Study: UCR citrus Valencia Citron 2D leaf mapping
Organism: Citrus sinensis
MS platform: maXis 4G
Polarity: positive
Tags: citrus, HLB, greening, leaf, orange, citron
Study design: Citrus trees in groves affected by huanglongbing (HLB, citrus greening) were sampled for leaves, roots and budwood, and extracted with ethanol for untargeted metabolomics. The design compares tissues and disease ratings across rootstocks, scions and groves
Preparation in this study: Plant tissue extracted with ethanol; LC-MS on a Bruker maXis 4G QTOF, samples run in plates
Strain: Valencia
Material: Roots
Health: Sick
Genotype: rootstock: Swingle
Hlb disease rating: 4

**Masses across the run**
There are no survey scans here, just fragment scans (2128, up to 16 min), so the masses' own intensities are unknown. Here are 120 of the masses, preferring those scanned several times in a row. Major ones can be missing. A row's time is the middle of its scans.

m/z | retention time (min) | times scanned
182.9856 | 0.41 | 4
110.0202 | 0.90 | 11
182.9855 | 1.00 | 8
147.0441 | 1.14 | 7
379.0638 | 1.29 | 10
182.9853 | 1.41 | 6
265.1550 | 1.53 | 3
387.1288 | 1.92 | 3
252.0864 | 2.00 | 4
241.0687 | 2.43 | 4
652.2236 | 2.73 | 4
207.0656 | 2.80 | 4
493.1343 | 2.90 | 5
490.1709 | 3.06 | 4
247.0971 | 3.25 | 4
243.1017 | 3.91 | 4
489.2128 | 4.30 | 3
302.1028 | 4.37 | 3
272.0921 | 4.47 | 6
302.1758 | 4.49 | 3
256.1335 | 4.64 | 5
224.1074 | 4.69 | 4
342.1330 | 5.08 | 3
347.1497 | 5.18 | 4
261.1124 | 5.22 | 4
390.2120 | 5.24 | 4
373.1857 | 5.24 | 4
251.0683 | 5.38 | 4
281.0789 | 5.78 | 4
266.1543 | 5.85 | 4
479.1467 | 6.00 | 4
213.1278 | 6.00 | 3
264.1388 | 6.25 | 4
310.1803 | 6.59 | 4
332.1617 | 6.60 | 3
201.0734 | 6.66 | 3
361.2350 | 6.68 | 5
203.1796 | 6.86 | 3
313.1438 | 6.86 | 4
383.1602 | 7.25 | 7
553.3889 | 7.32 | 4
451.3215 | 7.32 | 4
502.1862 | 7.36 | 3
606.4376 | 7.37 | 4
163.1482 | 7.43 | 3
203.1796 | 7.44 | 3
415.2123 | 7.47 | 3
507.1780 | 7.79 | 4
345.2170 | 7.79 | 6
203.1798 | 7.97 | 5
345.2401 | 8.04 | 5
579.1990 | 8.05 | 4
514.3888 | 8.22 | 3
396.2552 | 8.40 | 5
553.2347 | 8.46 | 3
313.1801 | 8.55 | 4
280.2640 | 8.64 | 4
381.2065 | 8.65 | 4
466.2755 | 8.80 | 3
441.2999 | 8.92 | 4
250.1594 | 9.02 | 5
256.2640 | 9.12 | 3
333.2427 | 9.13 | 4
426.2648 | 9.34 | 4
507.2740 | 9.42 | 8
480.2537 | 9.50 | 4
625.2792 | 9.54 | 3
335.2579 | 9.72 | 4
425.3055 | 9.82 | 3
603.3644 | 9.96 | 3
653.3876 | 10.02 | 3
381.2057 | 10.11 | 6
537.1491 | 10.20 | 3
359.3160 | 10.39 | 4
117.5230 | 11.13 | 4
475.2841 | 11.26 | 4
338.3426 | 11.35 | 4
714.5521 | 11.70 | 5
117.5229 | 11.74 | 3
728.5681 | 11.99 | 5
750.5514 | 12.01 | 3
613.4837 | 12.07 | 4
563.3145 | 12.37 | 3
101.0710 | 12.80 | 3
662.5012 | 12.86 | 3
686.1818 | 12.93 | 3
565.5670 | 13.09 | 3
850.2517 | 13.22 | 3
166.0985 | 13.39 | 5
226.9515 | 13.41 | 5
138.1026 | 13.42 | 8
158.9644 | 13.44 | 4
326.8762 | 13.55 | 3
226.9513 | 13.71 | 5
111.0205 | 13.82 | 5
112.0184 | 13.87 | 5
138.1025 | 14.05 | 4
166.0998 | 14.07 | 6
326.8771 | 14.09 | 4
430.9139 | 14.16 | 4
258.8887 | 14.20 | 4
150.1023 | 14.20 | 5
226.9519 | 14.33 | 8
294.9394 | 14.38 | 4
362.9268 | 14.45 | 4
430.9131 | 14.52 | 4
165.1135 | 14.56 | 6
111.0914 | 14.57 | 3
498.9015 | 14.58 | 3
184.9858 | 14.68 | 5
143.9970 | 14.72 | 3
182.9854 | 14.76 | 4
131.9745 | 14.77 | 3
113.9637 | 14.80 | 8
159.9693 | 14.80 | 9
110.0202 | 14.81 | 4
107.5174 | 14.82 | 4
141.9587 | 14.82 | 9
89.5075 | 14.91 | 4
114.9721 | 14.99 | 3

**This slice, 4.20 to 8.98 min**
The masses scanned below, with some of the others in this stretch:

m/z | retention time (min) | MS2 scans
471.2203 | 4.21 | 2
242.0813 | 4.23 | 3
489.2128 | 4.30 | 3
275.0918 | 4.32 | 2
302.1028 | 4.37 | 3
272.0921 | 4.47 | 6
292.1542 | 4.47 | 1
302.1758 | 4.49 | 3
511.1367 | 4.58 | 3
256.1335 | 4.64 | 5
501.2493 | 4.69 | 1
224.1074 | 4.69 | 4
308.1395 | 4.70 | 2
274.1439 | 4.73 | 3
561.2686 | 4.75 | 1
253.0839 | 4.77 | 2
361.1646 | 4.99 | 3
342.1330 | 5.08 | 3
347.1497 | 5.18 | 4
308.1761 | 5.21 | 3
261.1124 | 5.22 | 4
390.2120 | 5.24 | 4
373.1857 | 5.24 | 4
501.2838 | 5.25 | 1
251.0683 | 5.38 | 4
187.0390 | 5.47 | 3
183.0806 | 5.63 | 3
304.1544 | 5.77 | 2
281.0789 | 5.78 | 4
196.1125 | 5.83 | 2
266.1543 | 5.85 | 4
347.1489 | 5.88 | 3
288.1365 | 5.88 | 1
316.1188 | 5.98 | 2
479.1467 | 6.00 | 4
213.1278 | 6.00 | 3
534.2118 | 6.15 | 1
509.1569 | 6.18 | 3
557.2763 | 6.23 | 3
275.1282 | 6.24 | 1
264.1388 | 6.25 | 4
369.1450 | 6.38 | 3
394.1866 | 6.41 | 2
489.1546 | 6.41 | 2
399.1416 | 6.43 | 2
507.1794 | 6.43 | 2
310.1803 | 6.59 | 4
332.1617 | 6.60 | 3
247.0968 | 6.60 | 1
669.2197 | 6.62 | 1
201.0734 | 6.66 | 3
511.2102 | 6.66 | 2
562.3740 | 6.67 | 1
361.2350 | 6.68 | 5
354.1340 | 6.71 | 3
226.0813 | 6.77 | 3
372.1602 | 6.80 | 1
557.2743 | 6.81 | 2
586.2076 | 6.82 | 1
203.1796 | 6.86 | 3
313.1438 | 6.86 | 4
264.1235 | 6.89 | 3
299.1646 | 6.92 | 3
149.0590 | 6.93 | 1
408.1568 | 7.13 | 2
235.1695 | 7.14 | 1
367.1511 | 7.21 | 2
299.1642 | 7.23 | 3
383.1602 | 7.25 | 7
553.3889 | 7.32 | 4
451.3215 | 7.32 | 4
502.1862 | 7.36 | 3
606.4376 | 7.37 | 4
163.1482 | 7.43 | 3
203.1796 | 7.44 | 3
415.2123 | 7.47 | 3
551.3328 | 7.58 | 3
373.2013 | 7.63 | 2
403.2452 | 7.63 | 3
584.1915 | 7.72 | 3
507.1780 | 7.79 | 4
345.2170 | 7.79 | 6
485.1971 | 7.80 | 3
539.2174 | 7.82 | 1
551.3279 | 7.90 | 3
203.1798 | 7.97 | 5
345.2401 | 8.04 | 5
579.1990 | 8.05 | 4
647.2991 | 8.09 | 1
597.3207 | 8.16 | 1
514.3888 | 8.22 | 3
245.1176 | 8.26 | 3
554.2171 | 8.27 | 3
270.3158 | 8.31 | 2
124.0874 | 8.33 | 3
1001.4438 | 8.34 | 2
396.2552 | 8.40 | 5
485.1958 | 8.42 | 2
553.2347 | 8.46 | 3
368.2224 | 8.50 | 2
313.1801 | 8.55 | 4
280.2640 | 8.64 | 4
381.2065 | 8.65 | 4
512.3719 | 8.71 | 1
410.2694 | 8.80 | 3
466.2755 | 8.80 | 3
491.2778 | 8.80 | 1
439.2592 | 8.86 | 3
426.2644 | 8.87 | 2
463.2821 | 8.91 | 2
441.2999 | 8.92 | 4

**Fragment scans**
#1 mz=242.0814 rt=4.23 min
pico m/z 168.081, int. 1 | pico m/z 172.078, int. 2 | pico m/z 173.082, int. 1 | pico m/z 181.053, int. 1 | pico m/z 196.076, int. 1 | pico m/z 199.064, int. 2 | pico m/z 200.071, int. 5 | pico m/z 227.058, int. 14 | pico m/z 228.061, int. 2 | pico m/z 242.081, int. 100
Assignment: Ion C14H12NO3+, likely [M+H]+ of C14H11NO3; structure open. Likely class: Quinolines and derivatives.
Peak assignments:
168.081 = C12H10N+ (loss of C2H2O3)
196.076 = C13H10NO+ (loss of CH2O2)
200.071 = C12H10NO2+ (loss of C2H2O)
227.058 = C13H9NO3+•
242.081 = C14H12NO3+ (precursor)
Ranked candidates for C14H11NO3 [M+H]+:
1,3-dihydroxy-N-methylacridone, Cn1c2ccccc2c(=O)c2c(O)cc(O)cc21 (0.49)
3,8-dihydroxy-5-methylphenanthridin-6-one, Cn1c(=O)c2cc(O)ccc2c2ccc(O)cc21 (0.06)
1,3-dihydroxy-8-methyl-10H-acridin-9-one, Cc1cccc2[nH]c3cc(O)cc(O)c3c(=O)c12 (0.05)
something else (0.40)

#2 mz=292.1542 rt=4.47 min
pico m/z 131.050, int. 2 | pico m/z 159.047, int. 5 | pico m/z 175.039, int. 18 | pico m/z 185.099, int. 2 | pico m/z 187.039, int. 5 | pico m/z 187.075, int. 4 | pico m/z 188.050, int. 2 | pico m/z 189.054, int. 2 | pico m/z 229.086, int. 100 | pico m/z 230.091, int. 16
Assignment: Ion C16H22NO4+, likely [M+NH4]+ of C16H18O4; structure open. Likely class: Coumarins and derivatives.
Peak assignments:
175.039 = C10H7O3+ (loss of C6H15NO)
229.086 = C14H13O3+

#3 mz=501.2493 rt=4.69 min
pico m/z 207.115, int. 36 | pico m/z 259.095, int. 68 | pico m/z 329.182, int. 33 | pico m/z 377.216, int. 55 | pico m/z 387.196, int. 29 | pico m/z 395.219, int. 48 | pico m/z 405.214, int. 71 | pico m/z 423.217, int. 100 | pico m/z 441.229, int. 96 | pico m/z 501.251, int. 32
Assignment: Losses from the precursor: C2H4O2 to 441.229. No formula scored well. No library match.

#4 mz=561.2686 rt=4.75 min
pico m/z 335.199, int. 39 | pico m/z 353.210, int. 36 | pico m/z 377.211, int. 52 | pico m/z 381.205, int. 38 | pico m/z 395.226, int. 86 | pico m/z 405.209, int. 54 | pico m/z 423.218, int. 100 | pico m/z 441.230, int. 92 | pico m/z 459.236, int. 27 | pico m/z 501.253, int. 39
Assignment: Losses from the precursor: C6H12O6 to 381.205. No formula scored well. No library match.

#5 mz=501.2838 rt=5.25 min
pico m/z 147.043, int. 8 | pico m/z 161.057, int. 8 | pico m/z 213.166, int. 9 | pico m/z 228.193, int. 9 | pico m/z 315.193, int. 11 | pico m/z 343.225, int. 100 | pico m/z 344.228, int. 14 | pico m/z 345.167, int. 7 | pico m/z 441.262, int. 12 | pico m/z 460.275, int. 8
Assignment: Ion formula probably C27H42NaO7+.
Peak assignments:
161.057 = C8H10NaO2+
315.193 = C18H28NaO3+ (loss of C9H14O4)
343.225 = C20H32NaO3+ (loss of C7H10O4)
345.167 = C18H26NaO5+ (loss of C9H16O2)
441.262 = C25H38NaO5+ (loss of C2H4O2)

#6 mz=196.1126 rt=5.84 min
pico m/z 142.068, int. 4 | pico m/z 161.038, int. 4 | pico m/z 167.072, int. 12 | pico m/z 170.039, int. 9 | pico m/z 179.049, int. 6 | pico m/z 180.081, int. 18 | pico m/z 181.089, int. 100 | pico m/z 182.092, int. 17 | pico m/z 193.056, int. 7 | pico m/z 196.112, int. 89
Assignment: The ion is C14H14N+. Possibly formed in the source.
Peak assignments:
180.081 = C13H10N+ (loss of CH4)
181.089 = C13H11N+•
196.112 = C14H14N+ (precursor)

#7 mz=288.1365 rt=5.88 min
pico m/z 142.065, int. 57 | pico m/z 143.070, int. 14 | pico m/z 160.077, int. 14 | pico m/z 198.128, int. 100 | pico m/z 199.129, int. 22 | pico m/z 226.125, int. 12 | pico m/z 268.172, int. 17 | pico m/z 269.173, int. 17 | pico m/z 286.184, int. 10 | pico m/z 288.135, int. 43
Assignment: The ion is C18H19NNaO+. Another ion of the same compound would help confirm this.
Peak assignments:
142.065 = C10H8N+ (loss of C8H11NaO)
198.128 = C14H16N+ (loss of C4H3NaO)
288.135 = C18H19NNaO+ (precursor)

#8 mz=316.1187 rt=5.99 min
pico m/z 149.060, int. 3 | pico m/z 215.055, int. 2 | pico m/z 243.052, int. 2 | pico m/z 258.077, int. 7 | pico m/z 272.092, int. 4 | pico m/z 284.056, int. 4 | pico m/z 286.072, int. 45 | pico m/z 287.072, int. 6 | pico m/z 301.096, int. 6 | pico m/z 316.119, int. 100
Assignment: Ion C17H18NO5+, likely [M+H]+ of C17H17NO5; structure open. Likely class: Quinolines and derivatives.
Peak assignments:
149.060 = C9H9O2+ (loss of C8H9NO3)
258.077 = C14H12NO4+ (loss of C3H6O)
272.092 = C15H14NO4+ (loss of C2H4O)
286.072 = C15H12NO5+ (loss of C2H6)
301.096 = C16H15NO5+•
316.119 = C17H18NO5+ (precursor)

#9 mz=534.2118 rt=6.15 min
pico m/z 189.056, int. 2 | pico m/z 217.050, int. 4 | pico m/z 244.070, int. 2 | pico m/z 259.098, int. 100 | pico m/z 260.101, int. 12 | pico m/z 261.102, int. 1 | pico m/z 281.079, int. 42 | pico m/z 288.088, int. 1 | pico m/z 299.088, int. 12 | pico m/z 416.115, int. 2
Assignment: Ion formula probably C30H32NO8+.
Peak assignments:
217.050 = C12H9O4+
259.098 = C15H15O4+

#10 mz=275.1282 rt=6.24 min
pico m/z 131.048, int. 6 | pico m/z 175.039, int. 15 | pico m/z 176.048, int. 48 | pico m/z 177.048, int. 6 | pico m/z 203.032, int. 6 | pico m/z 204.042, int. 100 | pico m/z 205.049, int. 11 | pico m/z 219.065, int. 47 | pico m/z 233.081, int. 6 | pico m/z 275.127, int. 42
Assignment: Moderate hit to O-Methylcedrelopsin, COc1cc2ccc(=O)oc2c(CC=C(C)C)c1OC; C16H18O4 as [M+H]+. The formula is firmer than the structure. Compound class: Phenylpropanoids and polyketides > Coumarins and derivatives.
Peak assignments:
175.039 = C10H7O3+ (loss of C6H12O)
176.048 = C10H8O3+•
204.042 = C11H8O4+•
205.049 = C11H9O4+ (loss of C5H10)
219.065 = C12H11O4+ (loss of C4H8)
233.081 = C13H13O4+ (loss of C3H6)
275.127 = C16H19O4+ (precursor)

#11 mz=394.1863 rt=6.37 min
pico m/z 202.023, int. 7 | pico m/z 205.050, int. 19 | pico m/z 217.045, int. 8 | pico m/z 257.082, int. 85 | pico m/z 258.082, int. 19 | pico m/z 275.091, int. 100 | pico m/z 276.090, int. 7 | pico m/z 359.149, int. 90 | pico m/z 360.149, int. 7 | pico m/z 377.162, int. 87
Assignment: Ion C20H28NO7+, likely [M+NH4]+ of C20H24O7; structure open. Likely class: Coumarins and derivatives.
Peak assignments:
205.050 = C11H9O4+ (loss of C9H19NO3)
275.091 = C15H15O5+ (loss of C5H13NO2)
359.149 = C20H23O6+ (loss of H2O + NH3)
Ranked candidates for C20H24O7 [M+NH4]+:
Grandmarin isovalerate, COc1cc2c(c3oc(=O)ccc13)C(O)C(OC(=O)CC(C)C)C(C)(C)O2 (0.06)
COc1ccc2ccc(=O)oc2c1C1OC1C(C)(O)COC(=O)CC(C)C (0.04)
something else (0.90)

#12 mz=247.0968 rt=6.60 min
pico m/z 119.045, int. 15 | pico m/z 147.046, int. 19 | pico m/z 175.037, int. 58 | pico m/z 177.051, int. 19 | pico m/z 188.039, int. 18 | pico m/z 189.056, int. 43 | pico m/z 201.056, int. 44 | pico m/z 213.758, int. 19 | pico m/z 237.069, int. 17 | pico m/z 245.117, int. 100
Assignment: Ion formula probably C14H15O4+.

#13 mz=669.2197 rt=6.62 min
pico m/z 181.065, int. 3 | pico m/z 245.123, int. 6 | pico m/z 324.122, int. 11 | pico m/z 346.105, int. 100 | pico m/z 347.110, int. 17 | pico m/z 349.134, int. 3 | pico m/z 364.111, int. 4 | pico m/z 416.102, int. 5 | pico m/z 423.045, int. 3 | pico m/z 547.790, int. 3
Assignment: The ion is C38H34N2NaO8+.
Peak assignments:
346.105 = C19H17NNaO4+

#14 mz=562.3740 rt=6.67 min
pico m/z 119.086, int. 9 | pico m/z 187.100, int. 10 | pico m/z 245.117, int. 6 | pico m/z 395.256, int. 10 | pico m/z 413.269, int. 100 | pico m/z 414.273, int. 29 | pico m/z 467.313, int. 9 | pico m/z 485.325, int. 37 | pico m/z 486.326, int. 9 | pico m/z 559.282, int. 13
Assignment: Ion C32H52NO7+, likely [M+NH4]+ of C32H48O7; structure open.
Peak assignments:
119.086 = C9H11+
187.100 = C12H13NO+•
245.117 = C15H17O3+
413.269 = C26H37O4+ (loss of C6H15NO3)
485.325 = C30H45O5+ (loss of C2H7NO2)

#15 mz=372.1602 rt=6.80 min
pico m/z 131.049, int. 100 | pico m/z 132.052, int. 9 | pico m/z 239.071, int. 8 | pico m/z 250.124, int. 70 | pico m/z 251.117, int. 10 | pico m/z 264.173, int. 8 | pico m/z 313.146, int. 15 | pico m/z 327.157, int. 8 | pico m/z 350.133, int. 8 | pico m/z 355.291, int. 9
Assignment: Ion formula probably C24H22NO3+.
Peak assignments:
131.049 = C9H7O+
239.071 = C15H11O3+ (loss of C9H11N)
250.124 = C17H16NO+ (loss of C7H6O2)
313.146 = C22H19NO+•

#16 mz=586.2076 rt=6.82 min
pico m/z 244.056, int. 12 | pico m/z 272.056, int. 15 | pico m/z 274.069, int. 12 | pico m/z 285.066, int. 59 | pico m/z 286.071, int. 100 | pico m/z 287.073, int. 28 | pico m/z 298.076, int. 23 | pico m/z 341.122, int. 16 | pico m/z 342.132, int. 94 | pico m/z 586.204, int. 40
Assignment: Ion C33H32NO9+, likely [M+H]+ of C33H31NO9; structure open. Likely class: Quinolines and derivatives.
Peak assignments:
272.056 = C14H10NO5+
274.069 = C11H14O8+•
286.071 = C15H12NO5+
341.122 = C26H15N+•
342.132 = C16H22O8+•
586.204 = C33H32NO9+ (precursor)

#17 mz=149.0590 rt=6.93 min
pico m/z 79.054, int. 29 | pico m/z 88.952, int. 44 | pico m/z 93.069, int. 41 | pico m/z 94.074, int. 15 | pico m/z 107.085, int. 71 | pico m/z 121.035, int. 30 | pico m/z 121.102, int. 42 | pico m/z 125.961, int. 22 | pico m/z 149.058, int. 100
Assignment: Fragments with one fitting formula: 93.069 C7H9+, 79.054 C6H7+. No formula scored well. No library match.

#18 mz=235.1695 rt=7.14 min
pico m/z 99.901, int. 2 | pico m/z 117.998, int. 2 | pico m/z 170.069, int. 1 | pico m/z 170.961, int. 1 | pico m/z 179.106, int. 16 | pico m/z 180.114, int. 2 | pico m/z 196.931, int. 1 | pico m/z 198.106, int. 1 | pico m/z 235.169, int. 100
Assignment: The ion is C15H23O2+.
Peak assignments:
179.106 = C11H15O2+ (loss of C4H8)
235.169 = C15H23O2+ (precursor)

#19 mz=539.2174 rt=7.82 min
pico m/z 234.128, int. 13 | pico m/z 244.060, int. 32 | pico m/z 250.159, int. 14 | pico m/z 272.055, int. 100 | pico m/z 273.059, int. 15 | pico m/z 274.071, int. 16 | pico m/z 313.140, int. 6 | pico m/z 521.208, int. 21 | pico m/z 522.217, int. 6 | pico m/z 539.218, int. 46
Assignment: Formula C25H27FN8O5 ([M+H]+), rings plus double bonds: 16. No structure assigned.
Peak assignments:
234.128 = C17H16N+
250.159 = C18H20N+
521.208 = C25H26FN8O4+ (loss of H2O)
539.218 = C25H28FN8O5+ (precursor)

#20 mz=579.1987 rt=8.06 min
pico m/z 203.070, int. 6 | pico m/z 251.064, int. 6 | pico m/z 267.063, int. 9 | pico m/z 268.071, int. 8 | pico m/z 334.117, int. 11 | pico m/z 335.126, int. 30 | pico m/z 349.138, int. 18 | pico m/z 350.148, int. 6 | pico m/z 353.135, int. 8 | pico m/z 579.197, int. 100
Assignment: Ion C33H32NaO8+, likely [M+Na]+ of C33H32O8; structure open.
Peak assignments:
203.070 = C12H11O3+
267.063 = C14H12NaO4+
268.071 = C14H13NaO4+•
334.117 = C19H19NaO4+•
335.126 = C19H20NaO4+
353.135 = C19H22NaO5+
Ranked candidates for C33H32O8 [M+Na]+:
C=CC(C)(C)c1c2c(c(OC3c4c(ccc5ccc(=O)oc45)OC(C)(C)C3O)c3ccc(=O)oc13)C=CC(C)(C)O2 (0.09)
C=CC(C)(C)c1c2c(cc3ccc(=O)oc13)C(OC1c3c(ccc4ccc(=O)oc34)OC(C)(C)C1O)=CC(C)(C)O2 (0.03)
something else (0.88)

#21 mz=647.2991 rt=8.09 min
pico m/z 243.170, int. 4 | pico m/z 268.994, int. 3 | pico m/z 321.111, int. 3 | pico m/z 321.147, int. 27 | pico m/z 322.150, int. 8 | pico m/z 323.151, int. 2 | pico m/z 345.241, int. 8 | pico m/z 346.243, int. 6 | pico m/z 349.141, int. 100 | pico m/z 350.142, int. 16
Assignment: No formula scored well. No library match.

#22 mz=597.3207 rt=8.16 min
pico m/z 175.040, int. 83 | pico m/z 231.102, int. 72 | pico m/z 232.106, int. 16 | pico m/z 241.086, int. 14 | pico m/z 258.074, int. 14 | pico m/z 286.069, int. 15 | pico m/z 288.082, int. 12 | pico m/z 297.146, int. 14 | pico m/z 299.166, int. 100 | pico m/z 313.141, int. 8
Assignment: The ion is C38H45O6+.
Peak assignments:
175.040 = C10H7O3+
231.102 = C14H15O3+
241.086 = C15H13O3+
299.166 = C19H23O3+

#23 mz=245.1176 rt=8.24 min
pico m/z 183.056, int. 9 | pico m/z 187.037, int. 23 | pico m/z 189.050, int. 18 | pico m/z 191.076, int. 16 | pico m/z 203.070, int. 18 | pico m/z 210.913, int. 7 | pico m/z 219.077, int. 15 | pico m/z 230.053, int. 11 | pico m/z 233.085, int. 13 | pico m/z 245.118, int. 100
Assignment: Ion formula probably C15H17O3+.

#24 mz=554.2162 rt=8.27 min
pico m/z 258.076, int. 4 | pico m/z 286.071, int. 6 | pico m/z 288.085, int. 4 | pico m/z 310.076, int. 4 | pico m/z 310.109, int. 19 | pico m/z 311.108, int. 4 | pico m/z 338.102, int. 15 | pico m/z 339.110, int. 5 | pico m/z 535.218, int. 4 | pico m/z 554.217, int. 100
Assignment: Best formula C26H28FN7O6 as [M+H]+; not identified further.
Peak assignments:
310.076 = C17H11FN2O3+•
535.218 = C26H29N7O6+•
554.217 = C26H29FN7O6+ (precursor)

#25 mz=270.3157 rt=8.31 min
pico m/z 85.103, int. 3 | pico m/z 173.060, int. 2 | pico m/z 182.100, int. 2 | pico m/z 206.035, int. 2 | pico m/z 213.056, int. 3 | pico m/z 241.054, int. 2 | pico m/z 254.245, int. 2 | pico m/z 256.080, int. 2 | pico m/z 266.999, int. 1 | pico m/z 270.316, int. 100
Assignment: Ion formula probably C18H40N+.

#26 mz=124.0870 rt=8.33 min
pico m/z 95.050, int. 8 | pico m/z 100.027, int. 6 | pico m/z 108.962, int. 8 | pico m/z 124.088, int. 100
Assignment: Ion C6H10N3+, likely [M+H]+ of C6H9N3; structure open.

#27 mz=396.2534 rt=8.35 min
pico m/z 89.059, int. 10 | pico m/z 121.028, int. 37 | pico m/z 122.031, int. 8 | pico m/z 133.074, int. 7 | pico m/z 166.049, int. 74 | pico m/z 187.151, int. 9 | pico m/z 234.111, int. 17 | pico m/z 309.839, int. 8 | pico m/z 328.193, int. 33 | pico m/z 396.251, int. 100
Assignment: Fragments with one fitting formula: 89.059 C4H9O2+. No formula scored well. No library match.

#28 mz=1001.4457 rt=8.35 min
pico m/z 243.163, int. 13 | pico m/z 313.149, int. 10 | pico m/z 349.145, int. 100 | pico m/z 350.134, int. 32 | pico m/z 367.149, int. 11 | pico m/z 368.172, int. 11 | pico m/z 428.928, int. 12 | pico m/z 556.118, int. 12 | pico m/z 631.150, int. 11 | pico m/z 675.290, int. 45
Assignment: No formula scored well. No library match.

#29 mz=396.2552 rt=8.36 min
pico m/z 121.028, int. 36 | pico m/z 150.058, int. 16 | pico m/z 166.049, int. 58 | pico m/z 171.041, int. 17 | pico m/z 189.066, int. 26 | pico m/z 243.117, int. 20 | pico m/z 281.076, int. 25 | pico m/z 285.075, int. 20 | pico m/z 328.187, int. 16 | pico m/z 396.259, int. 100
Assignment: No formula scored well. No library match.

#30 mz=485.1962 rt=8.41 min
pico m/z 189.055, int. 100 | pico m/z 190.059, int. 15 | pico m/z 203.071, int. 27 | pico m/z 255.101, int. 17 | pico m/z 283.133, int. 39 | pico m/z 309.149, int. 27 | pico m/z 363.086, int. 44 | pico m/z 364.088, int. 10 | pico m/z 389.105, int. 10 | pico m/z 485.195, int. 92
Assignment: Ion C30H29O6+, likely [M+H]+ of C30H28O6; structure open. Likely class: Coumarins and derivatives.
Peak assignments:
189.055 = C11H9O3+
203.071 = C12H11O3+
255.101 = C16H15O3+
283.133 = C18H19O3+
309.149 = C20H21O3+ (loss of C10H8O3)
363.086 = C21H15O6+ (loss of C9H14)
485.195 = C30H29O6+ (precursor)

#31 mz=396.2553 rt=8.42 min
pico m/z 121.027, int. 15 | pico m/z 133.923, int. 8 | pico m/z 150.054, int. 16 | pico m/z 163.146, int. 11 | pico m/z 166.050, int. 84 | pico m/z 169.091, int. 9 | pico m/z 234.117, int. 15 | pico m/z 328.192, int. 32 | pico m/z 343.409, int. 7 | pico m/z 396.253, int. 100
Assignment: Ion formula probably C25H34NO3+. This scan alone may not settle the call.
Peak assignments:
166.050 = C8H8NO3+
328.192 = C20H26NO3+ (loss of C5H8)
396.253 = C25H34NO3+ (precursor)

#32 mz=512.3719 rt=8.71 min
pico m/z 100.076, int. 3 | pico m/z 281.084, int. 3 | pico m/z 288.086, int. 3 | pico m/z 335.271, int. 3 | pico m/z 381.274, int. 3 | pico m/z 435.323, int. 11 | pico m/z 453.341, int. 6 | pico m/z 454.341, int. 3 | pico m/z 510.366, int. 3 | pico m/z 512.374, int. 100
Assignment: Fragments with one fitting formula: 100.076 C5H10NO+. No formula scored well. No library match.

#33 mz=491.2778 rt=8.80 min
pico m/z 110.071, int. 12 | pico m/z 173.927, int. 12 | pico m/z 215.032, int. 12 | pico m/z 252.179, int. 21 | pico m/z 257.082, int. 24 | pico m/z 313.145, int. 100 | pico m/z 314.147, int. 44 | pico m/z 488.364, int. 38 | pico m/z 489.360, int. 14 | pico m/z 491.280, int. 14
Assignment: Fragments with one fitting formula: 110.071 C5H8N3+. No formula scored well. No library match.

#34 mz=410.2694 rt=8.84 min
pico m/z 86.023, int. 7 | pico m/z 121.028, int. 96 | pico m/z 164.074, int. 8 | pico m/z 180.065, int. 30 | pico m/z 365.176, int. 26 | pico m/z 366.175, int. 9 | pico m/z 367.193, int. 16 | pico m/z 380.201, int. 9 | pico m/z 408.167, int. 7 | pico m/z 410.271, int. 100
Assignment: Ion formula probably C26H36NO3+. This scan alone may not settle the call.
Peak assignments:
121.028 = C7H5O2+
180.065 = C9H10NO3+
410.271 = C26H36NO3+ (precursor)

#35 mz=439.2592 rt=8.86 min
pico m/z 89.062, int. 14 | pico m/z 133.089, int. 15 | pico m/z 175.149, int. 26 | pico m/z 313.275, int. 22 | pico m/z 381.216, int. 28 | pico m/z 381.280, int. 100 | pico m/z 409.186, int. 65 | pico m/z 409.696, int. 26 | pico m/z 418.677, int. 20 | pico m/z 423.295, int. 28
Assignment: No formula scored well. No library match.

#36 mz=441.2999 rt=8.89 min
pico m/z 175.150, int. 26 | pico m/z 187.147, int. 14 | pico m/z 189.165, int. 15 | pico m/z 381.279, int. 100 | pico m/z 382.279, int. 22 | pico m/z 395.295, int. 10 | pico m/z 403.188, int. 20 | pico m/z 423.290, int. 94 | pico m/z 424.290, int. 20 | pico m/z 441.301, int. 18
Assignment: Ion formula probably C28H41O4+. The call may need more than this one scan.
Peak assignments:
381.279 = C26H37O2+ (loss of C2H4O2)
395.295 = C27H39O2+ (loss of CH2O2)
423.290 = C28H39O3+ (loss of H2O)
441.301 = C28H41O4+ (precursor)

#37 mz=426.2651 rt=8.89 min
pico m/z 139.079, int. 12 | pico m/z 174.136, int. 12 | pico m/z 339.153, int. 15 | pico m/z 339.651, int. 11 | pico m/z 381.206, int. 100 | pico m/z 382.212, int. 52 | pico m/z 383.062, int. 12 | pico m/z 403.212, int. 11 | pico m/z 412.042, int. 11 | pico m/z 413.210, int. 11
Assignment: Ion formula probably C26H36NO4+. This scan alone may not settle the call.

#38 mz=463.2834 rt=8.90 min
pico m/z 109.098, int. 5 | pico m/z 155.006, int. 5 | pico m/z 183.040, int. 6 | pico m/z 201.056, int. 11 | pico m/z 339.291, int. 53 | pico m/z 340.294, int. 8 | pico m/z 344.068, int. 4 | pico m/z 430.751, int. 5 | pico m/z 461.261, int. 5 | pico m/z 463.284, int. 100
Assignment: The ion is C28H40NaO4+. Another ion of the same compound would help confirm this.

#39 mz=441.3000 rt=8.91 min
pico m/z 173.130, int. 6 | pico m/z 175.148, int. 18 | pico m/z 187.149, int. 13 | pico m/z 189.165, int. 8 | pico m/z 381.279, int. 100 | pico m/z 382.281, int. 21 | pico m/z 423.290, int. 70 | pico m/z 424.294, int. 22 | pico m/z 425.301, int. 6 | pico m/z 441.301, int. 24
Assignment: Ion C28H41O4+, likely [M+H]+ of C28H40O4; structure open.
Peak assignments:
175.148 = C13H19+
187.149 = C14H19+
381.279 = C26H37O2+ (loss of C2H4O2)
423.290 = C28H39O3+ (loss of H2O)
441.301 = C28H41O4+ (precursor)

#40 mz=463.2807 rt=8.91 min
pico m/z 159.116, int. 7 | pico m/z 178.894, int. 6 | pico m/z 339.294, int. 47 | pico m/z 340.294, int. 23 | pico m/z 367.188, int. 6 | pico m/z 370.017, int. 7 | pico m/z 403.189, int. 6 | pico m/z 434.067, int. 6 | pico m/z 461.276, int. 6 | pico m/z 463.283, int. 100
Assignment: Elutes with scan 39, and the two masses fit one molecule, C28H40O4, as [M+H]+ there and [M+Na]+ here. That would make the ion C28H40NaO4+.

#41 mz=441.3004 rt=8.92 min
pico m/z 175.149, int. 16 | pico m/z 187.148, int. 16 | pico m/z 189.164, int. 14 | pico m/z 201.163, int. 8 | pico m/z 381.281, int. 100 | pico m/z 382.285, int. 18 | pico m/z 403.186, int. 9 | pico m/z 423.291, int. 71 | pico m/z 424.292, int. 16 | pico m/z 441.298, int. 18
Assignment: Ion C28H41O4+, likely [M+H]+ of C28H40O4; structure open.
Peak assignments:
175.149 = C13H19+
187.148 = C14H19+
189.164 = C14H21+
381.281 = C26H37O2+ (loss of C2H4O2)
423.291 = C28H39O3+ (loss of H2O)
441.298 = C28H41O4+ (precursor)

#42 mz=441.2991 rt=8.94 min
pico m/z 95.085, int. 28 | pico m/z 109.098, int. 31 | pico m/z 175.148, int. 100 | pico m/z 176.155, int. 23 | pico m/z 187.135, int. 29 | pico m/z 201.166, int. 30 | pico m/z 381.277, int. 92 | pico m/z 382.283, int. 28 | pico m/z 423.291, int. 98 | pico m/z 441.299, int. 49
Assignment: The ion is C28H41O4+. This scan alone may not settle the call.

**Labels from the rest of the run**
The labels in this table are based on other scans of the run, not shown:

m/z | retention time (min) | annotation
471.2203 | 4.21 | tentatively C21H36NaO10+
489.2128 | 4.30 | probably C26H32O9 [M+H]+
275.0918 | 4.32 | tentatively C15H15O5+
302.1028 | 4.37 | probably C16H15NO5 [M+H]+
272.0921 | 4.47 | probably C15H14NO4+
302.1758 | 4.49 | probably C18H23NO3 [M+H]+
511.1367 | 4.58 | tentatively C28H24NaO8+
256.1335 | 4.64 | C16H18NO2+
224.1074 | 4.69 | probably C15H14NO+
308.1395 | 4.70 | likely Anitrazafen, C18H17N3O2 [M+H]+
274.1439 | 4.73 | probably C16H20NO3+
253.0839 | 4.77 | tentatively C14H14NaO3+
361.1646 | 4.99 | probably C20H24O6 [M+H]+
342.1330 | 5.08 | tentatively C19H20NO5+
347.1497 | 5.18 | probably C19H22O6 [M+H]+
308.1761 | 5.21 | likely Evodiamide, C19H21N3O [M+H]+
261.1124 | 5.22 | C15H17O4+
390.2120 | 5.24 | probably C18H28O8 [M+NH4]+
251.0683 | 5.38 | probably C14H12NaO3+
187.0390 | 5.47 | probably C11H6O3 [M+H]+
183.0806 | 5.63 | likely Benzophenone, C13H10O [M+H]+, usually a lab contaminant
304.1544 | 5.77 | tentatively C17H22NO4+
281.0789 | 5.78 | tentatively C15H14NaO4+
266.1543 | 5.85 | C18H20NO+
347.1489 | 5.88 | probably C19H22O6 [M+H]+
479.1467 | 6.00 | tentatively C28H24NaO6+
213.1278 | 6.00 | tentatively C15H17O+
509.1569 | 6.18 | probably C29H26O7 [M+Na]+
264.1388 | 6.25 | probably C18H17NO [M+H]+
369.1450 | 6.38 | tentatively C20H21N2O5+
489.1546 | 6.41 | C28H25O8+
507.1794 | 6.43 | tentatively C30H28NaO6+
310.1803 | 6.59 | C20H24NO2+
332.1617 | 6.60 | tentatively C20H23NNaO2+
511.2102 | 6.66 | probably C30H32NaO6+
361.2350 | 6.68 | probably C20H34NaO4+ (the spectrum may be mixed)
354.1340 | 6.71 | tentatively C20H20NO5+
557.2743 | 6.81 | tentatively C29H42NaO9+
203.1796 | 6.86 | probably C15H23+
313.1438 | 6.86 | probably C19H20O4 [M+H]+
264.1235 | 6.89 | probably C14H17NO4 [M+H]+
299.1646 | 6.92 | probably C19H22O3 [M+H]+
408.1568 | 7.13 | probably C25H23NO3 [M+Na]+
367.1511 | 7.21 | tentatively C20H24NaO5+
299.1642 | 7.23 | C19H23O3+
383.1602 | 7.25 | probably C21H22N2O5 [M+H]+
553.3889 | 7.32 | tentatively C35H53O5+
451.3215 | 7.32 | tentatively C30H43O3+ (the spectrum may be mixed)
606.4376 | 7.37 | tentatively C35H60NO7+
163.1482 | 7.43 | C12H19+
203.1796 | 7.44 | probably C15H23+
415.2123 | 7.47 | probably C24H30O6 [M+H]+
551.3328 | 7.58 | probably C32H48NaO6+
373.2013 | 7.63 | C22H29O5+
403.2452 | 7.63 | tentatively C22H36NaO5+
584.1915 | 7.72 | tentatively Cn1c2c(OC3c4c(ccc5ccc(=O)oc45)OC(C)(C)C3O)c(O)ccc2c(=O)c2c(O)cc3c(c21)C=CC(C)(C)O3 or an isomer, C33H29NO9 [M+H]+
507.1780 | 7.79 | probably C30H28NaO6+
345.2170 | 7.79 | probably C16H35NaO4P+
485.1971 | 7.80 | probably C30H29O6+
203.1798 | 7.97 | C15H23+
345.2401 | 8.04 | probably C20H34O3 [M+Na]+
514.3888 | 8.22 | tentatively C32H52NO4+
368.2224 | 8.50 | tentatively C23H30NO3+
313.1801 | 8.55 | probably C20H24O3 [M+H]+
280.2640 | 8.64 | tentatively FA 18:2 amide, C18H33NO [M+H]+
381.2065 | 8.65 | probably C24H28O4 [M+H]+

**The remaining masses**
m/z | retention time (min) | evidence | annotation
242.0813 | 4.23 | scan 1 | probably C14H11NO3 [M+H]+
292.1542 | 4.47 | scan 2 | probably C16H18O4 [M+NH4]+
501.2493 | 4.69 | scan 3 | no label
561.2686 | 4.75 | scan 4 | no label
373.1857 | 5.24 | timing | probably [M+H]+ of the molecule that gives 390.2120 (C18H28O8)
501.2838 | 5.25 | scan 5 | tentatively C27H42NaO7+
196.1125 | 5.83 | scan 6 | probably C14H14N+
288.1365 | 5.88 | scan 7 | probably C18H19NNaO+
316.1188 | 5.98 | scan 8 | probably C17H17NO5 [M+H]+
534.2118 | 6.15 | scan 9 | tentatively C30H32NO8+
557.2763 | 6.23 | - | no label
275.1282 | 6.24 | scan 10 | tentatively O-Methylcedrelopsin or an isomer, C16H18O4 [M+H]+
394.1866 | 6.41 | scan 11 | probably C20H24O7 [M+NH4]+
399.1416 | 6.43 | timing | probably [M+Na]+ of the molecule that gives 394.1866 (C20H24O7)
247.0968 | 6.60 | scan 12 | tentatively C14H15O4+
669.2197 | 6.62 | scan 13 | C38H34N2NaO8+
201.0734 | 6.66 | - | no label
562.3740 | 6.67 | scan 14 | probably C32H48O7 [M+NH4]+
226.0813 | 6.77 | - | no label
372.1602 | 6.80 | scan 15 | tentatively C24H22NO3+
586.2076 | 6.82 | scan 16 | probably C33H31NO9 [M+H]+
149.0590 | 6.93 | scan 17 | no label
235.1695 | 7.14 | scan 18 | C15H23O2+
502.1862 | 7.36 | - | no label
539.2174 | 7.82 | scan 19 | probably C25H27FN8O5 [M+H]+
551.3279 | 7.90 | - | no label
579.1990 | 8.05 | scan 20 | probably C33H32O8 [M+Na]+
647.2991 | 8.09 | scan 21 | no label
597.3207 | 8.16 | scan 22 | C38H45O6+
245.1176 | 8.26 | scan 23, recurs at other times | tentatively C15H17O3+ (perhaps background, or a peak's tail)
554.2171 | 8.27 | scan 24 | probably C26H28FN7O6 [M+H]+
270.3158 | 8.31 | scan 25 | tentatively C18H40N+
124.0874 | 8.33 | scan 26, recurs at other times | probably C6H9N3 [M+H]+ (perhaps background, or a peak's tail)
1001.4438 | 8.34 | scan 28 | no label
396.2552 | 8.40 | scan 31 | tentatively C25H34NO3+
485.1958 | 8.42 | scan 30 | probably C30H28O6 [M+H]+
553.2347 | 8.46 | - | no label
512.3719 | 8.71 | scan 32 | no label
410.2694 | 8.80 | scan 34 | tentatively C26H36NO3+
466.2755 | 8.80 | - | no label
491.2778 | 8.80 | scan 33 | no label
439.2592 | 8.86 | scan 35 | no label
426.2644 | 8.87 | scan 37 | tentatively C26H36NO4+
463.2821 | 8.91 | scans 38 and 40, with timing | probably [M+Na]+ of the molecule that gives 441.2999 (C28H40O4)
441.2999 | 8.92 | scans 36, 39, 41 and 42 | probably C28H40O4 [M+H]+

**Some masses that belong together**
- At 5.24 min, 2 masses probably come from one molecule, C18H28O8: 390.2120 [M+NH4]+ and 373.1857 [M+H]+.
- At 6.41 min, 2 masses probably come from one molecule, C20H24O7: 394.1866 [M+NH4]+ and 399.1416 [M+Na]+.
- At 8.92 min, 2 masses probably come from one molecule, C28H40O4: 441.2999 [M+H]+ and 463.2821 [M+Na]+.